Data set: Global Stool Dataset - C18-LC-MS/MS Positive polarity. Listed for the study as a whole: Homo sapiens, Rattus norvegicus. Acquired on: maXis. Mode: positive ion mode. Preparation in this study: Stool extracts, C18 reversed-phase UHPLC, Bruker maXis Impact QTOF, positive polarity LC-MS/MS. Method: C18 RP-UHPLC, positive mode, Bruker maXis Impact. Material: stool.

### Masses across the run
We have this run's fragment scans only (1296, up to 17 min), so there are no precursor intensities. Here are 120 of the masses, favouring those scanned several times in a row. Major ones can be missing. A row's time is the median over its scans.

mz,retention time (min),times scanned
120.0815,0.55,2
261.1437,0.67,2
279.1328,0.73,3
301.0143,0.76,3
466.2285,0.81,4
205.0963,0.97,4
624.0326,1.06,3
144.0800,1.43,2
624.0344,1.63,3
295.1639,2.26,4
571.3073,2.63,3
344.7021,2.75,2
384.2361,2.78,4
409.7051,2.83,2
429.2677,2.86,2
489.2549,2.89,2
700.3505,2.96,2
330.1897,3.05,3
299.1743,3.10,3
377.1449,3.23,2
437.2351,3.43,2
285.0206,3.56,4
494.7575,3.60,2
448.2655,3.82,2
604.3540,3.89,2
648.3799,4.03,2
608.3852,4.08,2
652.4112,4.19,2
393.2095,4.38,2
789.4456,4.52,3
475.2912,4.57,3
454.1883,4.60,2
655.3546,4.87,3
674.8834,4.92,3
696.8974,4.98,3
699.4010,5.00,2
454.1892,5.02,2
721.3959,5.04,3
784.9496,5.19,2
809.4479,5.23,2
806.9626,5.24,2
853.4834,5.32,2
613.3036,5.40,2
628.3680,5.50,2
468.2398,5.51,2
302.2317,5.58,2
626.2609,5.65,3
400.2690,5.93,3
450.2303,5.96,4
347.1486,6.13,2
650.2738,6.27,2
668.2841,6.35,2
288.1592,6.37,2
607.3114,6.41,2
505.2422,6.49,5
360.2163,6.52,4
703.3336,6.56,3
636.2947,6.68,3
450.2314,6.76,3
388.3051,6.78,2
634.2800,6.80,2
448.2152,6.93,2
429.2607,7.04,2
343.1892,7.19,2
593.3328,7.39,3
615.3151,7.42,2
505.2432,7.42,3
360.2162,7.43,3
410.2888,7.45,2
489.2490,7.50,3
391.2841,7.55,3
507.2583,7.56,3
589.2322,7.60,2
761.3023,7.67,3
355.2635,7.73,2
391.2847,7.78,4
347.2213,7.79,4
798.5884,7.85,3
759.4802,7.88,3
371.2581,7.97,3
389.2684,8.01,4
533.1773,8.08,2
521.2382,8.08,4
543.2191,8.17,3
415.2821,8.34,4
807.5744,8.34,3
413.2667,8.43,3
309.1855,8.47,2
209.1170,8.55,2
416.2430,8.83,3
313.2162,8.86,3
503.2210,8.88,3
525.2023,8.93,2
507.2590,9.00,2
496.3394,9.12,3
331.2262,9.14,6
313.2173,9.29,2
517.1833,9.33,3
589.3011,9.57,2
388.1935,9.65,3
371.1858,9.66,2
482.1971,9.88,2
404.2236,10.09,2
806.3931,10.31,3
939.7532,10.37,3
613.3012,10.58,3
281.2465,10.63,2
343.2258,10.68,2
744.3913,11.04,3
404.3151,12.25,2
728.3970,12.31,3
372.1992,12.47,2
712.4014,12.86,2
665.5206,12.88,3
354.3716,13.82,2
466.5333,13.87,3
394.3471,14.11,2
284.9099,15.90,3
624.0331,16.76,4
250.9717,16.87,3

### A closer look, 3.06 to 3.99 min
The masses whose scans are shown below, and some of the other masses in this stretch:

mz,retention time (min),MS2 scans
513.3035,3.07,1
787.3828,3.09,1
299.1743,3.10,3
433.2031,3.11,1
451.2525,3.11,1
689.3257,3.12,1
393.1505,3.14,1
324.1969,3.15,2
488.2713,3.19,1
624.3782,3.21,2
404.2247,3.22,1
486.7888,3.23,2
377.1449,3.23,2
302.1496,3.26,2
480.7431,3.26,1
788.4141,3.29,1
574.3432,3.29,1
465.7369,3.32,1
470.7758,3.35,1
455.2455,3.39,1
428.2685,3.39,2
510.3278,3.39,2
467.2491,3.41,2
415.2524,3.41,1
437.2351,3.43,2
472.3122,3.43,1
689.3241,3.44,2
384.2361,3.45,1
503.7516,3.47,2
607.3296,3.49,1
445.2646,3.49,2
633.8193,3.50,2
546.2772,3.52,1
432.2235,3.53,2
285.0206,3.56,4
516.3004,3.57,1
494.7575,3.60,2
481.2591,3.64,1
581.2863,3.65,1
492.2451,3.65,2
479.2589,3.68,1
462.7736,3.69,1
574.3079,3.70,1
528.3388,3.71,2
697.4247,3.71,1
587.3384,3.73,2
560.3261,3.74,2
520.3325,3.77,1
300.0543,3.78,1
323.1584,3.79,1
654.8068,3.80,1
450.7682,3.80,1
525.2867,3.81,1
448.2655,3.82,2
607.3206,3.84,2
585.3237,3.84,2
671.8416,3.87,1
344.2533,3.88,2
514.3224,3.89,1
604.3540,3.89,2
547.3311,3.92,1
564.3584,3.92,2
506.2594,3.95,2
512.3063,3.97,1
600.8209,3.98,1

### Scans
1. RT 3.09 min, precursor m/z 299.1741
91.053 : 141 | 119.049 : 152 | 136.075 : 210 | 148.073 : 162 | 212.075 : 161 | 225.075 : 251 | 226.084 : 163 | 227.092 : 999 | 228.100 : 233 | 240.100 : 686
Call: Ranked ion formulas (unconfirmed): C18H23N2O2+ 0.34. Precursor loses C3H9N to 240.100.

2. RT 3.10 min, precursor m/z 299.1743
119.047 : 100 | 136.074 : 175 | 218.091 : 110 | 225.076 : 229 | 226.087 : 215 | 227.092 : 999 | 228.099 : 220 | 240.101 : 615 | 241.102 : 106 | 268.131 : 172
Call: Best ion formula, uncertain: C18H23N2O2+. Confidence 0.55.
Peak formulas, by exact mass: 240.101 = C15H14NO2+ loss of C3H9N | 227.092 = C14H13NO2+• | 226.087 = C14H12NO2+ loss of C4H11N

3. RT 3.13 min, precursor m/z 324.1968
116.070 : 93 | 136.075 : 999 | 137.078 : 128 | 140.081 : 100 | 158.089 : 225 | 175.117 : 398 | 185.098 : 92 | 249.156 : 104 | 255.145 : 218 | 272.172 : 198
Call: Fragments with one fitting formula: 116.070 C5H10NO2+.

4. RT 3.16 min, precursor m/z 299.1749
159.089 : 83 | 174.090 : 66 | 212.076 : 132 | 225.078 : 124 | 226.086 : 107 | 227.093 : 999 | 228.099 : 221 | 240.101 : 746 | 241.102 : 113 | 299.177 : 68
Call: Ranked ion formulas (unconfirmed): C18H23N2O2+ 0.65. If right, neutral C18H22N2O2, [M+H]+. If C18H23N2O2+: assigned product ions: 240.101 C15H14NO2+, 226.086 C14H12NO2+. Precursor loses C3H9N to 240.101.

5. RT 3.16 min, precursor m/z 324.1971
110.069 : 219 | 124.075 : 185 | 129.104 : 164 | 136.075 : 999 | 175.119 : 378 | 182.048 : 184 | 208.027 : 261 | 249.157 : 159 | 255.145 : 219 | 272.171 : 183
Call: Unassigned.

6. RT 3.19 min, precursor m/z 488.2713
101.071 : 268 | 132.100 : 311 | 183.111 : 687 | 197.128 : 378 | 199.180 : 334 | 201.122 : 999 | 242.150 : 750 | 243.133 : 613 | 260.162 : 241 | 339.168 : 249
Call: Ion C21H38N5O8+, likely [M+H]+ of C21H37N5O8; structure open. Confidence 0.95.
Peak formulas, by exact mass: 243.133 = C11H19N2O4+ | 242.150 = C11H20N3O3+ | 201.122 = C9H17N2O3+ | 199.180 = C11H23N2O+ | 197.128 = C10H17N2O2+ | 183.111 = C9H15N2O2+ | 101.071 = C4H9N2O+

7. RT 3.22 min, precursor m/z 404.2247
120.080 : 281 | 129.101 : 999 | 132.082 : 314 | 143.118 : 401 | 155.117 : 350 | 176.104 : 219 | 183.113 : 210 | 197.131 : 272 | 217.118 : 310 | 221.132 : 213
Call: Fragments with one fitting formula: 143.118 C7H15N2O+, 120.080 C8H10N+.

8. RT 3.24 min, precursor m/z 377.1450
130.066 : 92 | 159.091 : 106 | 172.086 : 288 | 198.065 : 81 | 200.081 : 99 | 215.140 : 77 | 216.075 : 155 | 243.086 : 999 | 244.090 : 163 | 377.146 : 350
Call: Tentatively Riboflavin, Cc1cc2nc3c(=O)[nH]c(=O)nc-3n(CC(O)C(O)C(O)CO)c2cc1C (C17H20N4O6, [M+H]+). Confidence 0.56. Likely class: Pteridines and derivatives.
Peak formulas, by exact mass: 377.146 = precursor | 216.075 = C8H12N2O5+• | 200.081 = C11H10N3O+ | 198.065 = C11H8N3O+ | 172.086 = C10H10N3+ | 159.091 = C10H11N2+ | 130.066 = C9H8N+
Ranked candidates for C17H20N4O6 [M+H]+: Riboflavin, Cc1cc2nc3c(=O)[nH]c(=O)nc-3n(CC(O)C(O)C(O)CO)c2cc1C: 0.56 | Cc1ccc2c(nc3c(=O)[nH]c(=O)nc-3n2CC(O)C(O)C(O)CO)c1C: 0.09 | not listed: 0.35

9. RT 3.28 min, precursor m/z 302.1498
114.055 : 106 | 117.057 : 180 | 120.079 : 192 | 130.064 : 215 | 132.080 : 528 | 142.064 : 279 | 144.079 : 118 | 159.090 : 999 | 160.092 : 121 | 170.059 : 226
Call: Ion C16H20N3O3+, likely [M+H]+ of C16H19N3O3; structure open. Confidence 0.79. Likely class: Carboxylic acids and derivatives.
Peak formulas, by exact mass: 170.059 = C11H8NO+ | 159.090 = C10H11N2+ | 142.064 = C10H8N+ | 132.080 = C9H10N+ | 117.057 = C8H7N+• | 114.055 = C5H8NO2+
Ranked candidates for C16H19N3O3 [M+H]+: trp-pro, NC(Cc1c[nH]c2ccccc12)C(=O)N1CCCC1C(=O)O: 0.23 | not listed: 0.77

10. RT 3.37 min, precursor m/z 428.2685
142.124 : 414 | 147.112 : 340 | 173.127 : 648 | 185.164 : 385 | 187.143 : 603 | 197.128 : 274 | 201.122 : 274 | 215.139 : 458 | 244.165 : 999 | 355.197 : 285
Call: Fragments with one fitting formula: 147.112 C6H15N2O2+.

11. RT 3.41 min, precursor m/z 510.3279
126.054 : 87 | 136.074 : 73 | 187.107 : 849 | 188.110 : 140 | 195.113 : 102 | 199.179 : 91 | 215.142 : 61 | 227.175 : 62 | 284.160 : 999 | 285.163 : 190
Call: Ion C25H44N5O6+, likely [M+H]+ of C25H43N5O6; structure open. Confidence 0.89. Likely class: Polypeptides. A better scan would help confirm this.
Peak formulas, by exact mass: 284.160 = C13H22N3O4+ | 227.175 = C12H23N2O2+ | 215.142 = C15H19O+ | 195.113 = C10H15N2O2+ | 187.107 = C8H15N2O3+ | 126.054 = C6H8NO2+

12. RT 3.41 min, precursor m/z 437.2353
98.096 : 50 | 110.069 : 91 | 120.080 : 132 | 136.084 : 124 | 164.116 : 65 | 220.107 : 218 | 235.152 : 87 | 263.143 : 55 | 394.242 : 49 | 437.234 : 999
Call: Fragments with one fitting formula: 120.080 C8H10N+, 98.096 C6H12N+.

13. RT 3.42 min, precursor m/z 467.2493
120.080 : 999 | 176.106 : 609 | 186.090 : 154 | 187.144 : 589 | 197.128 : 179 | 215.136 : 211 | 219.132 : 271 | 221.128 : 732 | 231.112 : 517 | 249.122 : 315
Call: Ion C22H35N4O7+, likely [M+H]+ of C22H34N4O7; structure open. Confidence 0.97. Likely class: Polypeptides.
Peak formulas, by exact mass: 249.122 = C13H17N2O3+ | 231.112 = C13H15N2O2+ | 221.128 = C12H17N2O2+ | 219.132 = C9H19N2O4+ | 197.128 = C10H17N2O2+ | 187.144 = C9H19N2O2+ | 176.106 = C11H14NO+ | 120.080 = C8H10N+
Ranked candidates for C22H34N4O7 [M+H]+: CC(C)CC(NC(=O)C(NC(=O)C(N)Cc1ccccc1)C(C)O)C(=O)NC(CO)C(=O)O (in silico): 0.16 | CCC(C)C(NC(=O)C(NC(=O)C(N)Cc1ccccc1)C(C)O)C(=O)NC(CO)C(=O)O (in silico): 0.07 | not listed: 0.77

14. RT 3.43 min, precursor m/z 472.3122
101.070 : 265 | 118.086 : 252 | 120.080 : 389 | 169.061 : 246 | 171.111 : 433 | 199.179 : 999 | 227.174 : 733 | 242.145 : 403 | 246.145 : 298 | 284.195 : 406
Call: Best ion formula, uncertain: C22H42N5O6+. Confidence 0.53.
Peak formulas, by exact mass: 284.195 = C14H26N3O3+ | 246.145 = C10H20N3O4+ | 242.145 = C6H20N5O5+ | 227.174 = C12H23N2O2+ | 169.061 = C7H9N2O3+ | 120.080 = C8H10N+ | 118.086 = C5H12NO2+ | 101.070 = C4H9N2O+

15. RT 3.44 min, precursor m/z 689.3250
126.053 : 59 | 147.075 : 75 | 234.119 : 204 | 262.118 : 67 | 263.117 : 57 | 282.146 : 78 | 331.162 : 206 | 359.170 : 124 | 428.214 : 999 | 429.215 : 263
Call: Ion C31H45N8O10+, likely [M+H]+ of C31H44N8O10; structure open. Confidence 0.89.
Peak formulas, by exact mass: 428.214 = C18H30N5O7+ | 263.117 = C17H15N2O+ | 262.118 = C13H16N3O3+ | 234.119 = C7H16N5O4+ | 147.075 = C5H11N2O3+

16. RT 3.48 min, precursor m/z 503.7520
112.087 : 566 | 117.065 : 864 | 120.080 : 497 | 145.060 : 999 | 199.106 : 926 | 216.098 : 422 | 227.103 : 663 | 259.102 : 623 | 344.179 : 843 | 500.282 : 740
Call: Fragments with one fitting formula: 145.060 C5H9N2O3+, 120.080 C8H10N+, 117.065 C4H9N2O2+.

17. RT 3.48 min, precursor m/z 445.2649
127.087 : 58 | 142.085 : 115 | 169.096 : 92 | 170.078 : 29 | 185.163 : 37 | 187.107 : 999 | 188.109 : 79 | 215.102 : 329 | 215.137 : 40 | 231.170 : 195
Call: Ion C20H37N4O7+, likely [M+H]+ of C20H36N4O7; structure open. Confidence 0.96. Likely class: Polypeptides.
Peak formulas, by exact mass: 231.170 = C11H23N2O3+ | 215.102 = C9H15N2O4+ | 187.107 = C8H15N2O3+ | 169.096 = C8H13N2O2+ | 142.085 = C7H12NO2+
Ranked candidates for C20H36N4O7 [M+H]+: CC(C)CC(NC(=O)C(NC(=O)C(N)CC(=O)O)C(C)C)C(=O)NC(C(=O)O)C(C)C (in silico): 0.16 | CCC(C)C(NC(=O)C(NC(=O)C(N)CC(=O)O)C(C)C)C(=O)NC(C(=O)O)C(C)C (in silico): 0.05 | not listed: 0.79

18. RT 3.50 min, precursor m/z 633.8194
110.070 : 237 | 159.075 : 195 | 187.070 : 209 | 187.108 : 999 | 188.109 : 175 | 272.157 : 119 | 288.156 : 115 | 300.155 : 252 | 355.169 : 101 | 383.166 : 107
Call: Fragments with one fitting formula: 159.075 C6H11N2O3+, 110.070 C5H8N3+.

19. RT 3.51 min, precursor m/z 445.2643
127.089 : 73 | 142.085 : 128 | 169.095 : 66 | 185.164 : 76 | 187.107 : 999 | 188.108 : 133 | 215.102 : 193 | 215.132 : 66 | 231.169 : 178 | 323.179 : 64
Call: Ion C20H37N4O7+, likely [M+H]+ of C20H36N4O7; structure open. Confidence 0.94. Likely class: Polypeptides.
Peak formulas, by exact mass: 323.179 = C13H27N2O7+ | 231.169 = C11H23N2O3+ | 215.102 = C9H15N2O4+ | 187.107 = C8H15N2O3+ | 185.164 = C10H21N2O+ | 142.085 = C7H12NO2+
Ranked candidates for C20H36N4O7 [M+H]+: CC(C)CC(NC(=O)C(NC(=O)C(N)CC(=O)O)C(C)C)C(=O)NC(C(=O)O)C(C)C (in silico): 0.16 | CCC(C)C(NC(=O)C(NC(=O)C(N)CC(=O)O)C(C)C)C(=O)NC(C(=O)O)C(C)C (in silico): 0.05 | not listed: 0.79

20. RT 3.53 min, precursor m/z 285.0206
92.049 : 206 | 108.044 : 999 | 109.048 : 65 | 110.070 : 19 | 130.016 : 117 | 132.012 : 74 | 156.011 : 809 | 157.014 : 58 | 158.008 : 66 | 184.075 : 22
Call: [M+H]+ of C10H9ClN4O2S, probably Sulfachloropyridazine, Nc1ccc(S(=O)(=O)Nc2ccc(Cl)nn2)cc1. Confidence 0.89. Likely class: Benzene and substituted derivatives.
Peak formulas, by exact mass: 156.011 = C6H6NO2S+ | 132.012 = C4H6NO2S+ | 130.016 = C4H5ClN3+ | 108.044 = C6H6NO+ | 92.049 = C6H6N+
Ranked candidates for C10H9ClN4O2S [M+H]+: Sulfachloropyridazine, Nc1ccc(S(=O)(=O)Nc2ccc(Cl)nn2)cc1: 0.89 | Sulfaclozine, Nc1ccc(S(=O)(=O)Nc2cncc(Cl)n2)cc1: 0.04 | not listed: 0.07

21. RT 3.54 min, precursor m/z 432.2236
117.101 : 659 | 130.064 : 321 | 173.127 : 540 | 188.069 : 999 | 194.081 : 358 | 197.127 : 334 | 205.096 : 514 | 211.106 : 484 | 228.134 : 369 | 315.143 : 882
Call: Likely CC(C)C(N)C(=O)NC(CCC(N)=O)C(=O)NC(Cc1c[nH]c2ccccc12)C(=O)O or a close isomer (C21H29N5O5, [M+H]+). Confidence 0.71.
Peak formulas, by exact mass: 315.143 = C16H19N4O3+ | 228.134 = C10H18N3O3+ | 205.096 = C11H13N2O2+ | 197.127 = C10H17N2O2+ | 194.081 = C10H12NO3+ | 188.069 = C11H10NO2+ | 130.064 = C9H8N+

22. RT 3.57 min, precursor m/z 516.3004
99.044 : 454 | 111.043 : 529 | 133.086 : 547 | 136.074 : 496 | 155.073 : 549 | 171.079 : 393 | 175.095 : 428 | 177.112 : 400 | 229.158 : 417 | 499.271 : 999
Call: Best ion formula, uncertain: C22H46NO12+. A better scan would help confirm this.

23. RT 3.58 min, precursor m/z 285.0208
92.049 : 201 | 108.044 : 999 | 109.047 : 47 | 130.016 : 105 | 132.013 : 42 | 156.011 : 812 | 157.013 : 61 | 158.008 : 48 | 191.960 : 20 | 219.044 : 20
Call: [M+H]+ of C10H9ClN4O2S, probably Sulfachloropyridazine, Nc1ccc(S(=O)(=O)Nc2ccc(Cl)nn2)cc1. Confidence 0.90. Likely class: Benzene and substituted derivatives.
Peak formulas, by exact mass: 156.011 = C6H6NO2S+ | 130.016 = C4H5ClN3+ | 108.044 = C6H6NO+ | 92.049 = C6H6N+
Ranked candidates for C10H9ClN4O2S [M+H]+: Sulfachloropyridazine, Nc1ccc(S(=O)(=O)Nc2ccc(Cl)nn2)cc1: 0.90 | Sulfaclozine, Nc1ccc(S(=O)(=O)Nc2cncc(Cl)n2)cc1: 0.04 | not listed: 0.06

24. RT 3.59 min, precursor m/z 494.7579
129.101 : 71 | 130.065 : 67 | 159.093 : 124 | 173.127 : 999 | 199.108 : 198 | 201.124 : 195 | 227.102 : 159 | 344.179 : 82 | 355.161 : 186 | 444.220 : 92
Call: Fragments with one fitting formula: 130.065 C9H8N+.

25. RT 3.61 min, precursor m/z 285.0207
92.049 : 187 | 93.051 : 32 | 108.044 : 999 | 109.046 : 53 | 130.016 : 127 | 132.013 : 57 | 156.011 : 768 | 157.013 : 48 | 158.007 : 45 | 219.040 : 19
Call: [M+H]+ of C10H9ClN4O2S, probably Sulfachloropyridazine, Nc1ccc(S(=O)(=O)Nc2ccc(Cl)nn2)cc1. Confidence 0.90. Likely class: Benzene and substituted derivatives.
Peak formulas, by exact mass: 156.011 = C6H6NO2S+ | 130.016 = C4H5ClN3+ | 108.044 = C6H6NO+ | 92.049 = C6H6N+
Ranked candidates for C10H9ClN4O2S [M+H]+: Sulfachloropyridazine, Nc1ccc(S(=O)(=O)Nc2ccc(Cl)nn2)cc1: 0.90 | Sulfaclozine, Nc1ccc(S(=O)(=O)Nc2cncc(Cl)n2)cc1: 0.04 | not listed: 0.06

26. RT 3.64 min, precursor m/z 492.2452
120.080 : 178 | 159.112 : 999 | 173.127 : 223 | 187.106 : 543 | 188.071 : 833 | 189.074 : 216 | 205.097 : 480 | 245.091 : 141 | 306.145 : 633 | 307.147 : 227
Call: Ion C23H34N5O7+, likely [M+H]+ of C23H33N5O7; structure open. Confidence 0.95.
Peak formulas, by exact mass: 306.145 = C15H20N3O4+ | 245.091 = C13H13N2O3+ | 205.097 = C11H13N2O2+ | 188.071 = C11H10NO2+ | 173.127 = C8H17N2O2+ | 159.112 = C7H15N2O2+ | 120.080 = C8H10N+
Ranked candidates for C23H33N5O7 [M+H]+: CC(C)C(NC(=O)C(N)CO)C(=O)NC(C(=O)NC(Cc1c[nH]c2ccccc12)C(=O)O)C(C)O (in silico): 0.21 | not listed: 0.79

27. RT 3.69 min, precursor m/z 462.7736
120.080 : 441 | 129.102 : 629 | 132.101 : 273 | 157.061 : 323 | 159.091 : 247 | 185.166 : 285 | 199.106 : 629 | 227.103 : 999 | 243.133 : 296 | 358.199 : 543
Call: Fragments with one fitting formula: 159.091 C10H11N2+, 129.102 C6H13N2O+, 120.080 C8H10N+.

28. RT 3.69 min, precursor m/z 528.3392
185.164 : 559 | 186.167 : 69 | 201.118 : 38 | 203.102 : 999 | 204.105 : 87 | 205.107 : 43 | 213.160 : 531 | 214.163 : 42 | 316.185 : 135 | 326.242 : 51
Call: Ion C25H46N5O7+, likely [M+H]+ of C25H45N5O7; structure open. Confidence 0.97. Likely class: Polypeptides.
Peak formulas, by exact mass: 326.242 = C17H32N3O3+ | 316.185 = C14H26N3O5+ | 213.160 = C11H21N2O2+ | 203.102 = C8H15N2O4+ | 185.164 = C10H21N2O+
Ranked candidates for C25H45N5O7 [M+H]+: CC(C)CC(NC(=O)C(N)C(C)C)C(=O)NC(CC(C)C)C(=O)N1CCCC1C(=O)NC(CO)C(=O)O: 0.11 | not listed: 0.89

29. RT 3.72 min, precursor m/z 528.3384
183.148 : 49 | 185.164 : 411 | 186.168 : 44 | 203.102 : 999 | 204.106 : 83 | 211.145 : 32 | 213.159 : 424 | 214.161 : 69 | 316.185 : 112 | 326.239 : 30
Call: Ion C25H46N5O7+, likely [M+H]+ of C25H45N5O7; structure open. Confidence 0.97. Likely class: Polypeptides.
Peak formulas, by exact mass: 316.185 = C14H26N3O5+ | 213.159 = C11H21N2O2+ | 203.102 = C8H15N2O4+ | 185.164 = C10H21N2O+ | 183.148 = C10H19N2O+
Ranked candidates for C25H45N5O7 [M+H]+: CC(C)CC(NC(=O)C(N)C(C)C)C(=O)NC(CC(C)C)C(=O)N1CCCC1C(=O)NC(CO)C(=O)O: 0.11 | not listed: 0.89

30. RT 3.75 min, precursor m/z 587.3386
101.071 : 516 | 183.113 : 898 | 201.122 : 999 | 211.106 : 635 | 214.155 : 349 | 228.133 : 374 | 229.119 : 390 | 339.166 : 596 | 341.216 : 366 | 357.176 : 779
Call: Ion C26H47N6O9+, likely [M+H]+ of C26H46N6O9; structure open. Confidence 0.91. Likely class: Carboxylic acids and derivatives.
Peak formulas, by exact mass: 357.176 = C15H25N4O6+ | 229.119 = C11H13N6+ | 228.133 = C10H18N3O3+ | 183.113 = C9H15N2O2+ | 101.071 = C4H9N2O+

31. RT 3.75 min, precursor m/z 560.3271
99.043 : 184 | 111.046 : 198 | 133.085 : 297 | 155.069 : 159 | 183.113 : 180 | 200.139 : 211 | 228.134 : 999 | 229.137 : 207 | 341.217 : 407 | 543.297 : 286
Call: Ion C24H50NO13+, likely [M+NH4]+ of C24H46O13; structure open. A better scan would help confirm this. Confidence 0.76.
Peak formulas, by exact mass: 543.297 = C24H47O13+ loss of NH3 | 341.217 = C15H33O8+ | 155.069 = C8H11O3+ | 133.085 = C6H13O3+

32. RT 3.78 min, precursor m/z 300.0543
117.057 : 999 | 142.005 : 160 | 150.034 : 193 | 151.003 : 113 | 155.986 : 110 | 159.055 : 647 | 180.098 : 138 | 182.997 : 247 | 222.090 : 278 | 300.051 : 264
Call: No confident match or formula.

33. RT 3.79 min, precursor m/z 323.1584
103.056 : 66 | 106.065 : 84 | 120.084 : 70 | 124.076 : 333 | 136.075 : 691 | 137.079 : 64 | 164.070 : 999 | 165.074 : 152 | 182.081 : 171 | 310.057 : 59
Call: Ion formula C16H23N2O5+; adduct and structure open. Confidence 0.98.
Peak formulas, by exact mass: 182.081 = C9H12NO3+ | 164.070 = C9H10NO2+ | 136.075 = C8H10NO+ | 124.076 = C7H10NO+ | 106.065 = C7H8N+

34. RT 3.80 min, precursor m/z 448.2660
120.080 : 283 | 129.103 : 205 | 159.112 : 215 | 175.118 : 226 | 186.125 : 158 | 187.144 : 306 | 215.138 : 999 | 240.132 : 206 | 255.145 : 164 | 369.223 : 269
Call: Fragments with one fitting formula: 129.103 C6H13N2O+, 120.080 C8H10N+.

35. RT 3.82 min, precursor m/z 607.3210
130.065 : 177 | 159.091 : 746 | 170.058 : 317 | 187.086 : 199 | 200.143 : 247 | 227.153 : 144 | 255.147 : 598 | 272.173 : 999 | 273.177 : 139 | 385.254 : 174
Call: Fragments with one fitting formula: 159.091 C10H11N2+, 130.065 C9H8N+.

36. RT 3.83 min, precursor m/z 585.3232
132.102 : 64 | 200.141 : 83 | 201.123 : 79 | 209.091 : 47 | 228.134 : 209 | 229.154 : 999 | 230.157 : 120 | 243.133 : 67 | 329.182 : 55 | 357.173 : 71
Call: Ion C26H45N6O9+, likely [M+H]+ of C26H44N6O9; structure open. Confidence 0.93. Likely class: Polypeptides.
Peak formulas, by exact mass: 229.154 = C11H21N2O3+ | 228.134 = C10H18N3O3+ | 209.091 = C10H13N2O3+ | 201.123 = C9H17N2O3+ | 132.102 = C6H14NO2+

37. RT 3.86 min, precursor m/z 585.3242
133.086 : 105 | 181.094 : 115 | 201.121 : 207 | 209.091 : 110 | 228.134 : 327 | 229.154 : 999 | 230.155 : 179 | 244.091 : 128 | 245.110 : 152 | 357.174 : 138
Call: Ion C26H45N6O9+, likely [M+H]+ of C26H44N6O9; structure open. Confidence 0.90. Likely class: Polypeptides. A better scan would help confirm this.
Peak formulas, by exact mass: 245.110 = C5H17N4O7+ | 229.154 = C11H21N2O3+ | 228.134 = C10H18N3O3+ | 209.091 = C10H13N2O3+ | 133.086 = C6H13O3+

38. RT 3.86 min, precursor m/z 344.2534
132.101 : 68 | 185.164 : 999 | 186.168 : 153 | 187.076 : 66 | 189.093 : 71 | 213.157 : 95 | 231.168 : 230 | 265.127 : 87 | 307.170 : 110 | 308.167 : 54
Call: Ion C17H34N3O4+, likely [M+H]+ of C17H33N3O4; structure open. Confidence 0.76.
Peak formulas, by exact mass: 231.168 = C11H23N2O3+ | 185.164 = C10H21N2O+ | 132.101 = C6H14NO2+
Ranked candidates for C17H33N3O4 [M+H]+: Leu-Val-Ile, CCC(C)C(NC(=O)C(NC(=O)C(N)CC(C)C)C(C)C)C(=O)O: 0.05 | Leu-Val-Leu, CC(C)CC(N)C(=O)NC(C(=O)NC(CC(C)C)C(=O)O)C(C)C: 0.04 | Ile-Val-Ile, CCC(C)C(N)C(=O)NC(C(=O)NC(C(=O)O)C(C)CC)C(C)C: 0.03 | not listed: 0.88

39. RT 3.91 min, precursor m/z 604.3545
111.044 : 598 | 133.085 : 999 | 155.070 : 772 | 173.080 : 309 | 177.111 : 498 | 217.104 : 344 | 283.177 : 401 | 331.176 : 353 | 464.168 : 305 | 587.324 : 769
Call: Best ion formula, uncertain: C26H54NO14+. A better scan would help confirm this. Confidence 0.76.
Peak formulas, by exact mass: 587.324 = C26H51O14+ loss of NH3 | 331.176 = C16H27O7+ | 283.177 = C15H25NO4+• | 177.111 = C8H17O4+ | 173.080 = C8H13O4+ | 155.070 = C8H11O3+ | 133.085 = C6H13O3+ | 111.044 = C6H7O2+

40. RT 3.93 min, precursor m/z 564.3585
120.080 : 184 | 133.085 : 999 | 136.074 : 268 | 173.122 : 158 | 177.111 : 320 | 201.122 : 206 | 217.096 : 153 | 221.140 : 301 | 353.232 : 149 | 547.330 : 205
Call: Ion formula C24H54NO13+; adduct and structure open. A better scan would help confirm this.

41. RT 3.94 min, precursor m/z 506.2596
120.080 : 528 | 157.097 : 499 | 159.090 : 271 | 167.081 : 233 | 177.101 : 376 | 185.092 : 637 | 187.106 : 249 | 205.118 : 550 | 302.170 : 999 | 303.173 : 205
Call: Best ion formula, uncertain: C24H36N5O7+. Confidence 0.53.
Peak formulas, by exact mass: 302.170 = C13H24N3O5+ | 205.118 = C8H17N2O4+ | 187.106 = C8H15N2O3+ | 185.092 = C8H13N2O3+ | 177.101 = C10H13N2O+ | 167.081 = C8H11N2O2+ | 157.097 = C7H13N2O2+ | 120.080 = C8H10N+

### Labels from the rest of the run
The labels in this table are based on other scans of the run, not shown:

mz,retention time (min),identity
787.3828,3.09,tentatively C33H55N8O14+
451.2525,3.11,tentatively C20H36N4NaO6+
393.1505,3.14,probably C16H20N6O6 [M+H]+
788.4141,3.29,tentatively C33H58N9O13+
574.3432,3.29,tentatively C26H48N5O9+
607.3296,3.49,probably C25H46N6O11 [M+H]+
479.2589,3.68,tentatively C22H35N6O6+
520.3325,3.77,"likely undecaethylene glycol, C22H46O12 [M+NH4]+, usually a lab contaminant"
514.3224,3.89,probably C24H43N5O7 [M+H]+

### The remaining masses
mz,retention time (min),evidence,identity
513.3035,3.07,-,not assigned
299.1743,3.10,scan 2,tentatively C18H23N2O2+
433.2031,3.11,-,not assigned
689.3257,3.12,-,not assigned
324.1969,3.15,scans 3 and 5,not assigned
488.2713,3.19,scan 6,probably C21H37N5O8 [M+H]+
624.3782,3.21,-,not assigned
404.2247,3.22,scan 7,not assigned
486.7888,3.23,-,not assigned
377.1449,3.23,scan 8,"tentatively Riboflavin, C17H20N4O6 [M+H]+"
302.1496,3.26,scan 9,probably C16H19N3O3 [M+H]+
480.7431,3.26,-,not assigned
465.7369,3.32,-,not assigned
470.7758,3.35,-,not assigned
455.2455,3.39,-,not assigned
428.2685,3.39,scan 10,not assigned
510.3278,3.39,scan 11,probably C25H43N5O6 [M+H]+
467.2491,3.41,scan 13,probably C22H34N4O7 [M+H]+
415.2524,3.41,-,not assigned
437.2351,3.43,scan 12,not assigned
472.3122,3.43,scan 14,tentatively C22H42N5O6+
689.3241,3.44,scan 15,probably C31H44N8O10 [M+H]+
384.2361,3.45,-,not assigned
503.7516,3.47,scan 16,not assigned
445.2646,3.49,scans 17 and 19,probably C20H36N4O7 [M+H]+
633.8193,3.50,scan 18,not assigned
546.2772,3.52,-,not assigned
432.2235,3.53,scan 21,"likely CC(C)C(N)C(=O)NC(CCC(N)=O)C(=O)NC(Cc1c[nH]c2ccccc12)C(=O)O or an isomer, C21H29N5O5 [M+H]+"
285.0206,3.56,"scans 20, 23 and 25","likely Sulfachloropyridazine, C10H9ClN4O2S [M+H]+, often an added standard"
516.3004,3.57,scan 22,"tentatively C22H46NO12+, in a PEG-type series, so probably a contaminant"
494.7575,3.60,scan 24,not assigned
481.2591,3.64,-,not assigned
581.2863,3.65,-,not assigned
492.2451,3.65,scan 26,probably C23H33N5O7 [M+H]+
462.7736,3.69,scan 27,not assigned
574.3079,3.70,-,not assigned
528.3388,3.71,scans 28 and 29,probably C25H45N5O7 [M+H]+
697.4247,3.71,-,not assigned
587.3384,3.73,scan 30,probably C26H46N6O9 [M+H]+
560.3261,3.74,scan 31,"probably C24H46O13 [M+NH4]+, in a PEG-type series, so probably a contaminant"
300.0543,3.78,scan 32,not assigned
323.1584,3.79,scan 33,C16H23N2O5+
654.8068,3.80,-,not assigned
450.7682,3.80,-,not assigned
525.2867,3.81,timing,"probably [M+Na]+ of the molecule that gives 520.3325 (likely undecaethylene glycol), usually a lab contaminant"
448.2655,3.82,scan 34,not assigned
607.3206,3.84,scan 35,not assigned
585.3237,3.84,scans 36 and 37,probably C26H44N6O9 [M+H]+
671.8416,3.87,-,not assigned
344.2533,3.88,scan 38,probably C17H33N3O4 [M+H]+
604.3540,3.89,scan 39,"tentatively C26H54NO14+, in a PEG-type series, so probably a contaminant"
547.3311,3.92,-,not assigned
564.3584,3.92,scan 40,"probably C24H54NO13+, in a PEG-type series, so probably a contaminant"
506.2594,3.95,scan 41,tentatively C24H36N5O7+
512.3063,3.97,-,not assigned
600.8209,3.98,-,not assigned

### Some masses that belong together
- At 3.77 min, 2 masses probably come from one molecule, likely undecaethylene glycol (C22H46O12), usually a lab contaminant: 520.3325 [M+NH4]+ and 525.2867 [M+Na]+.